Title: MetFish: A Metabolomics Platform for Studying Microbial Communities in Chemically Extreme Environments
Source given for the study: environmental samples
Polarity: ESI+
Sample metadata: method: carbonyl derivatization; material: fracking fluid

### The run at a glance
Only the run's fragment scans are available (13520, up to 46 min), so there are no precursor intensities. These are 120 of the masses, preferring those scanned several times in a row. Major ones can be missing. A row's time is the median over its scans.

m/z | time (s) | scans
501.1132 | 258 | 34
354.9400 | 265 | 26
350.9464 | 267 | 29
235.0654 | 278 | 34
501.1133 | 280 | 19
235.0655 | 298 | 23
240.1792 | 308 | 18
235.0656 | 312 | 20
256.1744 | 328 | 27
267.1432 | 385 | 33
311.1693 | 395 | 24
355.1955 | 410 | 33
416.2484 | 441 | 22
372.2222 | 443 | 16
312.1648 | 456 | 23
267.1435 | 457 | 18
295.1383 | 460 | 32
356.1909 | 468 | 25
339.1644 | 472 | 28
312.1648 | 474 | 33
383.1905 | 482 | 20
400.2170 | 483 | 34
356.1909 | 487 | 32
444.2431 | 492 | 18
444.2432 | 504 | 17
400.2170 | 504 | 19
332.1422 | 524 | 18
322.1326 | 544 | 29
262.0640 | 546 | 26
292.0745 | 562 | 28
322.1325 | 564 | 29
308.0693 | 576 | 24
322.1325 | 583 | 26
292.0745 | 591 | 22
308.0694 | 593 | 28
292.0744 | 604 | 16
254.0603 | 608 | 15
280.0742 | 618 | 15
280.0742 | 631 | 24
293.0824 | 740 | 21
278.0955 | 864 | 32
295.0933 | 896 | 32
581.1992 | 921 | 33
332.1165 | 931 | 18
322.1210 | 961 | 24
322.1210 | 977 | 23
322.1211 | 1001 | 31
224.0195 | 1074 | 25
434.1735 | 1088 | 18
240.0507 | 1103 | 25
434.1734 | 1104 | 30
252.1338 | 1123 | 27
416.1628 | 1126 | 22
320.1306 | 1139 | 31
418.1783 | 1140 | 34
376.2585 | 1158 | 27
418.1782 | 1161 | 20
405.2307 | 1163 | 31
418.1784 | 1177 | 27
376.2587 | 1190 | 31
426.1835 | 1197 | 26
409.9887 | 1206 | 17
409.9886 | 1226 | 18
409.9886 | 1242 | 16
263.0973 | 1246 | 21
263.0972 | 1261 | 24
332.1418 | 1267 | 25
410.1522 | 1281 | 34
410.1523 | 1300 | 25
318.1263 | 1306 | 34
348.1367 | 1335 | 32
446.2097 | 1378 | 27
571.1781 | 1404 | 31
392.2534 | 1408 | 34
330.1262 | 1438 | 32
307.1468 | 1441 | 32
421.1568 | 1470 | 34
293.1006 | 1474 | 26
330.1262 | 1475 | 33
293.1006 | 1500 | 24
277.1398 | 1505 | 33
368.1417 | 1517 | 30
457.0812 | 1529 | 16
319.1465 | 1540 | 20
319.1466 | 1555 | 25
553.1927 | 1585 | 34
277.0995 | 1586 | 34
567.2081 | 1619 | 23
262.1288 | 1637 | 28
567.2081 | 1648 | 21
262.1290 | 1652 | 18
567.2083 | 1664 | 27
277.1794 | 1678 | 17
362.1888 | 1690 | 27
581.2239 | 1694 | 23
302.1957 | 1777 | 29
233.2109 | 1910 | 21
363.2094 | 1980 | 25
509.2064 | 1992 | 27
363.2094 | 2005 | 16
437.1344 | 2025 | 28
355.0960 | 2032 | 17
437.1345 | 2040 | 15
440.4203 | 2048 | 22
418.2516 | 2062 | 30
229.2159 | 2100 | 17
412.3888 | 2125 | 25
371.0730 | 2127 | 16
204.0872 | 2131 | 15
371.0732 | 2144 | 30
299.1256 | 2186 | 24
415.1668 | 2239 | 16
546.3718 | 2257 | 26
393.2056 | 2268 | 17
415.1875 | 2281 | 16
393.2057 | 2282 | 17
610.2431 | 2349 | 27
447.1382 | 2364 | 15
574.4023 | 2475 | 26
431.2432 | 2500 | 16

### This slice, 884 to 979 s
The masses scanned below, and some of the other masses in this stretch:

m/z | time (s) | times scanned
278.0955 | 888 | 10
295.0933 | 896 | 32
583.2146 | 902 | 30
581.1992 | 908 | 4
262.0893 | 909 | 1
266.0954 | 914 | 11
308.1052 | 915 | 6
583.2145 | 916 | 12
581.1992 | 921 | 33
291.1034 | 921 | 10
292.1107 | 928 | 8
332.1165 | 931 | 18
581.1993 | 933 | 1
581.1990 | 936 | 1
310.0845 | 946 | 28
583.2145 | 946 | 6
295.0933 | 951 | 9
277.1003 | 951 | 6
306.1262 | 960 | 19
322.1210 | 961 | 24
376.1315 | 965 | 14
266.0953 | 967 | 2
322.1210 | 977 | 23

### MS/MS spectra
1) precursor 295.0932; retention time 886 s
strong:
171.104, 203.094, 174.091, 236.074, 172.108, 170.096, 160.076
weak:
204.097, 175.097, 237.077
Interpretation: Ion C13H16N3O3S+, likely [M+H]+ of C13H15N3O3S; structure open. What was isolated is the M+1 isotope of that ion.

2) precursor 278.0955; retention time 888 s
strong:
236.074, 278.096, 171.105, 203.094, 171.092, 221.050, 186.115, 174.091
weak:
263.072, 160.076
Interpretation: Ion C13H16N3O2S+, likely [M+H]+ of C13H15N3O2S; structure open. Likely class: Naphthalenes.
Peak assignments: m/z 278.096 C13H16N3O2S+ (precursor); m/z 160.076 C10H10NO+

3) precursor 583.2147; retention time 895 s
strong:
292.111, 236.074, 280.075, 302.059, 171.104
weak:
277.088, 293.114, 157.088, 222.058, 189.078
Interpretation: Tentative composition C28H35N6O4S2+. Likely class: Naphthalenes.

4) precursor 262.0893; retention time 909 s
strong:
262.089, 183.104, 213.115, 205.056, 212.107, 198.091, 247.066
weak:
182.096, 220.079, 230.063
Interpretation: Ion C14H16NO2S+, likely [M+H]+ of C14H15NO2S; structure open.
Peak assignments: m/z 262.089 C14H16NO2S+ (precursor); m/z 230.063 C13H12NOS+ loss of CH4O; m/z 220.079 C12H14NOS+ loss of C2H2O; m/z 212.107 C14H14NO+ loss of H2OS; m/z 198.091 C13H12NO+ loss of CH4OS; m/z 182.096 C13H12N+ loss of CH4O2S

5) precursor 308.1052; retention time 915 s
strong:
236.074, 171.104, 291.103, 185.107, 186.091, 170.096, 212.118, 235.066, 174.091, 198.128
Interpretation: Tentative composition C14H18N3O3S+.
Peak assignments: m/z 212.118 C13H14N3+ loss of CH4O3S; m/z 186.091 C12H12NO+; m/z 185.107 C12H13N2+

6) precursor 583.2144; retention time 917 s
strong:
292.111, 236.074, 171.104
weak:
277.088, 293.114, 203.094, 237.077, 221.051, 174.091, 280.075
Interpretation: Tentative composition C28H35N6O4S2+. Likely class: Naphthalenes.

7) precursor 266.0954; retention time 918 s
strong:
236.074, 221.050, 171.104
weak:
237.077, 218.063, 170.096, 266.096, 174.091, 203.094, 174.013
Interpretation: Reads as metal adduct ion.

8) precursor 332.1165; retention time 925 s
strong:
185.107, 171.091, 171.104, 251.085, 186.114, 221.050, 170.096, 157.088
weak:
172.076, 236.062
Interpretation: Ion C15H18N5O2S+, likely [M+H]+ of C15H17N5O2S; structure open. Likely class: Naphthalenes.
Peak assignments: m/z 221.050 C9H9N4OS+; m/z 185.107 C12H13N2+; m/z 172.076 C11H10NO+

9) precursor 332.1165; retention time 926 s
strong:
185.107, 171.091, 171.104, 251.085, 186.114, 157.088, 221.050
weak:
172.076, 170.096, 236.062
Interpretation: Ion C15H18N5O2S+, likely [M+H]+ of C15H17N5O2S; structure open. Likely class: Naphthalenes.
Peak assignments: m/z 221.050 C9H9N4OS+; m/z 185.107 C12H13N2+; m/z 172.076 C11H10NO+

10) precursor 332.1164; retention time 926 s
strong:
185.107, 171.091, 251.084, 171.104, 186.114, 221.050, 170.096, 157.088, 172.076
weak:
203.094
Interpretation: Ion C15H18N5O2S+, likely [M+H]+ of C15H17N5O2S; structure open. Likely class: Naphthalenes.
Peak assignments: m/z 221.050 C9H9N4OS+; m/z 185.107 C12H13N2+; m/z 172.076 C11H10NO+

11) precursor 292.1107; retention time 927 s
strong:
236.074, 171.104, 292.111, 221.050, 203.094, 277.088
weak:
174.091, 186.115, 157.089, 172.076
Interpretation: [M+H]+ of C14H17N3O2S; best candidate, uncertain: CC=NNS(=O)(=O)c1cccc2c(N(C)C)cccc12. Likely class: Naphthalenes.
Peak assignments: m/z 292.111 C14H18N3O2S+ (precursor); m/z 172.076 C11H10NO+
Ranked candidates for C14H17N3O2S [M+H]+: 0.57 CC=NNS(=O)(=O)c1cccc2c(N(C)C)cccc12; 0.43 other

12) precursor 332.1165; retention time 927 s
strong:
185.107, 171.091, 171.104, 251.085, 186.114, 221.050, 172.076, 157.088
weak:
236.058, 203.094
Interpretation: Ion C15H18N5O2S+, likely [M+H]+ of C15H17N5O2S; structure open.
Peak assignments: m/z 221.050 C9H9N4OS+; m/z 185.107 C12H13N2+; m/z 172.076 C11H10NO+

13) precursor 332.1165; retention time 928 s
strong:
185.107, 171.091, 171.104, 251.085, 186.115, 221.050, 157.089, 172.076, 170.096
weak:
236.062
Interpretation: Ion C15H18N5O2S+, likely [M+H]+ of C15H17N5O2S; structure open. Likely class: Naphthalenes.
Peak assignments: m/z 221.050 C9H9N4OS+; m/z 185.107 C12H13N2+; m/z 172.076 C11H10NO+

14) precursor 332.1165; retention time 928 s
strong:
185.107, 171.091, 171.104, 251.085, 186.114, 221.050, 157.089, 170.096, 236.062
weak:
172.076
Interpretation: Ion C15H18N5O2S+, likely [M+H]+ of C15H17N5O2S; structure open.
Peak assignments: m/z 221.050 C9H9N4OS+; m/z 185.107 C12H13N2+; m/z 172.076 C11H10NO+

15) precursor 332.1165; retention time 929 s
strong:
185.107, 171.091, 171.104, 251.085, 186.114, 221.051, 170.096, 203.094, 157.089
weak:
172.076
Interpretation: Ion C15H18N5O2S+, likely [M+H]+ of C15H17N5O2S; structure open. Likely class: Naphthalenes.
Peak assignments: m/z 221.051 C9H9N4OS+; m/z 185.107 C12H13N2+; m/z 172.076 C11H10NO+

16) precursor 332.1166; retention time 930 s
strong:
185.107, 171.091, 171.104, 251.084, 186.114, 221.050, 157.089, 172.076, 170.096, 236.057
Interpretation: Ion C15H18N5O2S+, likely [M+H]+ of C15H17N5O2S; structure open. Likely class: Naphthalenes.
Peak assignments: m/z 221.050 C9H9N4OS+; m/z 185.107 C12H13N2+; m/z 172.076 C11H10NO+

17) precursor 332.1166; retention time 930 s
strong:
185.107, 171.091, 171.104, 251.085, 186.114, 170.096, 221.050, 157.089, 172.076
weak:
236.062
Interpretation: Ion C15H18N5O2S+, likely [M+H]+ of C15H17N5O2S; structure open.
Peak assignments: m/z 221.050 C9H9N4OS+; m/z 185.107 C12H13N2+; m/z 172.076 C11H10NO+

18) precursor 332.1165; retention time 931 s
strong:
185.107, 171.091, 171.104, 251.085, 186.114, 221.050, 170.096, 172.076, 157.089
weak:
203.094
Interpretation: Ion C15H18N5O2S+, likely [M+H]+ of C15H17N5O2S; structure open. Likely class: Naphthalenes.
Peak assignments: m/z 221.050 C9H9N4OS+; m/z 185.107 C12H13N2+; m/z 172.076 C11H10NO+

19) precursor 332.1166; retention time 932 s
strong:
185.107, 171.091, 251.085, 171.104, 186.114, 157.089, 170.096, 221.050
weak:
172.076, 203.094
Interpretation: Ion C15H18N5O2S+, likely [M+H]+ of C15H17N5O2S; structure open.
Peak assignments: m/z 221.050 C9H9N4OS+; m/z 185.107 C12H13N2+; m/z 172.076 C11H10NO+

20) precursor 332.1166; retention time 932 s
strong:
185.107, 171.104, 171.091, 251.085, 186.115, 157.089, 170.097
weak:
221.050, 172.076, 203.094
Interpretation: Ion C15H18N5O2S+, likely [M+H]+ of C15H17N5O2S; structure open.
Peak assignments: m/z 221.050 C9H9N4OS+; m/z 185.107 C12H13N2+; m/z 172.076 C11H10NO+

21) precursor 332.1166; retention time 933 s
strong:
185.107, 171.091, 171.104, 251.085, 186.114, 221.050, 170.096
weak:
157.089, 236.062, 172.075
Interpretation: Ion C15H18N5O2S+, likely [M+H]+ of C15H17N5O2S; structure open. Likely class: Naphthalenes.
Peak assignments: m/z 221.050 C9H9N4OS+; m/z 185.107 C12H13N2+; m/z 172.075 C11H10NO+

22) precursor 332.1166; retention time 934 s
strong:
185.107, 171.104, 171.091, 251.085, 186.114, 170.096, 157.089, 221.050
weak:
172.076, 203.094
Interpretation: Ion C15H18N5O2S+, likely [M+H]+ of C15H17N5O2S; structure open.
Peak assignments: m/z 221.050 C9H9N4OS+; m/z 185.107 C12H13N2+; m/z 172.076 C11H10NO+

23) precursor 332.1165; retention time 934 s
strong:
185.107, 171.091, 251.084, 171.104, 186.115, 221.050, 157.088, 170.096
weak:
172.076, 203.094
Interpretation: Ion C15H18N5O2S+, likely [M+H]+ of C15H17N5O2S; structure open. Likely class: Naphthalenes.
Peak assignments: m/z 221.050 C9H9N4OS+; m/z 185.107 C12H13N2+; m/z 172.076 C11H10NO+

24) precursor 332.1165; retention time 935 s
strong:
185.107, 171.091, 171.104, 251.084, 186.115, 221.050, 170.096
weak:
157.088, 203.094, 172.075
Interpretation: Ion C15H18N5O2S+, likely [M+H]+ of C15H17N5O2S; structure open. Likely class: Naphthalenes.
Peak assignments: m/z 221.050 C9H9N4OS+; m/z 185.107 C12H13N2+; m/z 172.075 C11H10NO+

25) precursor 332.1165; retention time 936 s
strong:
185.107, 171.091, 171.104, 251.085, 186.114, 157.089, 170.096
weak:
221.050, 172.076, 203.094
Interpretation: Ion C15H18N5O2S+, likely [M+H]+ of C15H17N5O2S; structure open. Likely class: Naphthalenes.
Peak assignments: m/z 221.050 C9H9N4OS+; m/z 185.107 C12H13N2+; m/z 172.076 C11H10NO+

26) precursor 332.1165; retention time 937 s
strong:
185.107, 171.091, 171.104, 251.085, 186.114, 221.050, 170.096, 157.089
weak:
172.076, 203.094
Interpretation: Ion C15H18N5O2S+, likely [M+H]+ of C15H17N5O2S; structure open. Likely class: Naphthalenes.
Peak assignments: m/z 221.050 C9H9N4OS+; m/z 185.107 C12H13N2+; m/z 172.076 C11H10NO+

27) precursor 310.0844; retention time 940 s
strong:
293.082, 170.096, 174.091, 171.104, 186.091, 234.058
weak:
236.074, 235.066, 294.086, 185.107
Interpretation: Likely calcium adduct ion: CaC9H21N3O4Cl+.

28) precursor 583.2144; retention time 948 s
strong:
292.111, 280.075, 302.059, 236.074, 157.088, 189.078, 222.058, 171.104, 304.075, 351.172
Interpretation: Tentative composition C28H35N6O4S2+. A better scan would help confirm this.

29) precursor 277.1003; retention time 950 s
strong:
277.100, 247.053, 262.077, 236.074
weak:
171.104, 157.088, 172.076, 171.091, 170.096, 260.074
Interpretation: Ion C14H17N2O2S+, likely [M+H]+ of C14H16N2O2S; structure open.
Peak assignments: m/z 277.100 C14H17N2O2S+ (precursor); m/z 260.074 C14H14NO2S+ loss of NH3; m/z 247.053 C12H11N2O2S+ loss of C2H6; m/z 172.076 C11H10NO+

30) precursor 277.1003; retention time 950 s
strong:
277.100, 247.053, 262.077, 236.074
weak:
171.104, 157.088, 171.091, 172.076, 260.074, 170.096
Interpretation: Ion C14H17N2O2S+, likely [M+H]+ of C14H16N2O2S; structure open.
Peak assignments: m/z 277.100 C14H17N2O2S+ (precursor); m/z 260.074 C14H14NO2S+ loss of NH3; m/z 247.053 C12H11N2O2S+ loss of C2H6; m/z 172.076 C11H10NO+

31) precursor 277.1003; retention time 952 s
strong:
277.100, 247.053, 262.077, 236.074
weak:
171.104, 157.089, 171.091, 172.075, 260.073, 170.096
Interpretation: Ion C14H17N2O2S+, likely [M+H]+ of C14H16N2O2S; structure open.
Peak assignments: m/z 277.100 C14H17N2O2S+ (precursor); m/z 260.073 C14H14NO2S+ loss of NH3; m/z 247.053 C12H11N2O2S+ loss of C2H6; m/z 172.075 C11H10NO+

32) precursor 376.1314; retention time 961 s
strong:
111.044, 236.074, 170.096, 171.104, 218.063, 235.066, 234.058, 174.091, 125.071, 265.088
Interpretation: Ion C18H22N3O4S+, likely [M+H]+ of C18H21N3O4S; structure open. Likely class: Naphthalenes.
Peak assignments: m/z 218.063 C12H12NOS+; m/z 125.071 C6H9N2O+; m/z 111.044 C6H7O2+

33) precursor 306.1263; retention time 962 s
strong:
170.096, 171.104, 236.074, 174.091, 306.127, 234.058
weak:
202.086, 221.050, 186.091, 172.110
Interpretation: Ion C15H20N3O2S+, likely [M+H]+ of C15H19N3O2S; structure open. Likely class: Naphthalenes.
Peak assignments: m/z 306.127 C15H20N3O2S+ (precursor); m/z 234.058 C12H12NO2S+ loss of C3H8N2; m/z 202.086 C12H12NO2+; m/z 186.091 C12H12NO+

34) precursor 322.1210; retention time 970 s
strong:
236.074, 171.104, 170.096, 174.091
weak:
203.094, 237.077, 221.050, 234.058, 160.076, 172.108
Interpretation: Tentative composition C15H20N3O3S+. Likely class: Naphthalenes.

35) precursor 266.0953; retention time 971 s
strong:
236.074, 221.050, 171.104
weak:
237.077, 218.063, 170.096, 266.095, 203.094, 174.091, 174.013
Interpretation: Reads as metal adduct ion.

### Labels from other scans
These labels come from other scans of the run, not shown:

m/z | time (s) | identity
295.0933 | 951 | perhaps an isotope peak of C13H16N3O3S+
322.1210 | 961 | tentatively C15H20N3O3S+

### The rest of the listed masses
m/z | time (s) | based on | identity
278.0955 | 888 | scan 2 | probably C13H15N3O2S [M+H]+
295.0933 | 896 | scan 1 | perhaps an isotope peak of C13H16N3O3S+
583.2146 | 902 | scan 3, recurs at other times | tentatively C28H35N6O4S2+ (perhaps background, or a peak's tail)
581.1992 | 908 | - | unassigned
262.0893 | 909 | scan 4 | probably C14H15NO2S [M+H]+
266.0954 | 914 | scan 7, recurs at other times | probably a metal adduct ion (perhaps background, or a peak's tail)
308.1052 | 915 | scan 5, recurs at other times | tentatively C14H18N3O3S+ (perhaps background, or a peak's tail)
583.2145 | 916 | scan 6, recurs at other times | tentatively C28H35N6O4S2+ (perhaps background, or a peak's tail)
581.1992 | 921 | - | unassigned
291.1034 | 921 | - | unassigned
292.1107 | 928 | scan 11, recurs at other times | tentatively CC=NNS(=O)(=O)c1cccc2c(N(C)C)cccc12, C14H17N3O2S [M+H]+ (perhaps background, or a peak's tail)
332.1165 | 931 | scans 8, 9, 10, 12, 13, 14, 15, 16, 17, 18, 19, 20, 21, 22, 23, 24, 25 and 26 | probably C15H17N5O2S [M+H]+
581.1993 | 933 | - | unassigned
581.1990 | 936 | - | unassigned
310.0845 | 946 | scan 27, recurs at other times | probably a calcium adduct ion (perhaps background, or a peak's tail)
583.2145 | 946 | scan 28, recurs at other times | tentatively C28H35N6O4S2+ (perhaps background, or a peak's tail)
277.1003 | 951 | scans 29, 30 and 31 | probably C14H16N2O2S [M+H]+
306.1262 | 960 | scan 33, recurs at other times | probably C15H19N3O2S [M+H]+ (perhaps background, or a peak's tail)
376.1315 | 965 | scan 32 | probably C18H21N3O4S [M+H]+
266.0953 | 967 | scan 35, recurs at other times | probably a metal adduct ion (perhaps background, or a peak's tail)
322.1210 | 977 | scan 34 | tentatively C15H20N3O3S+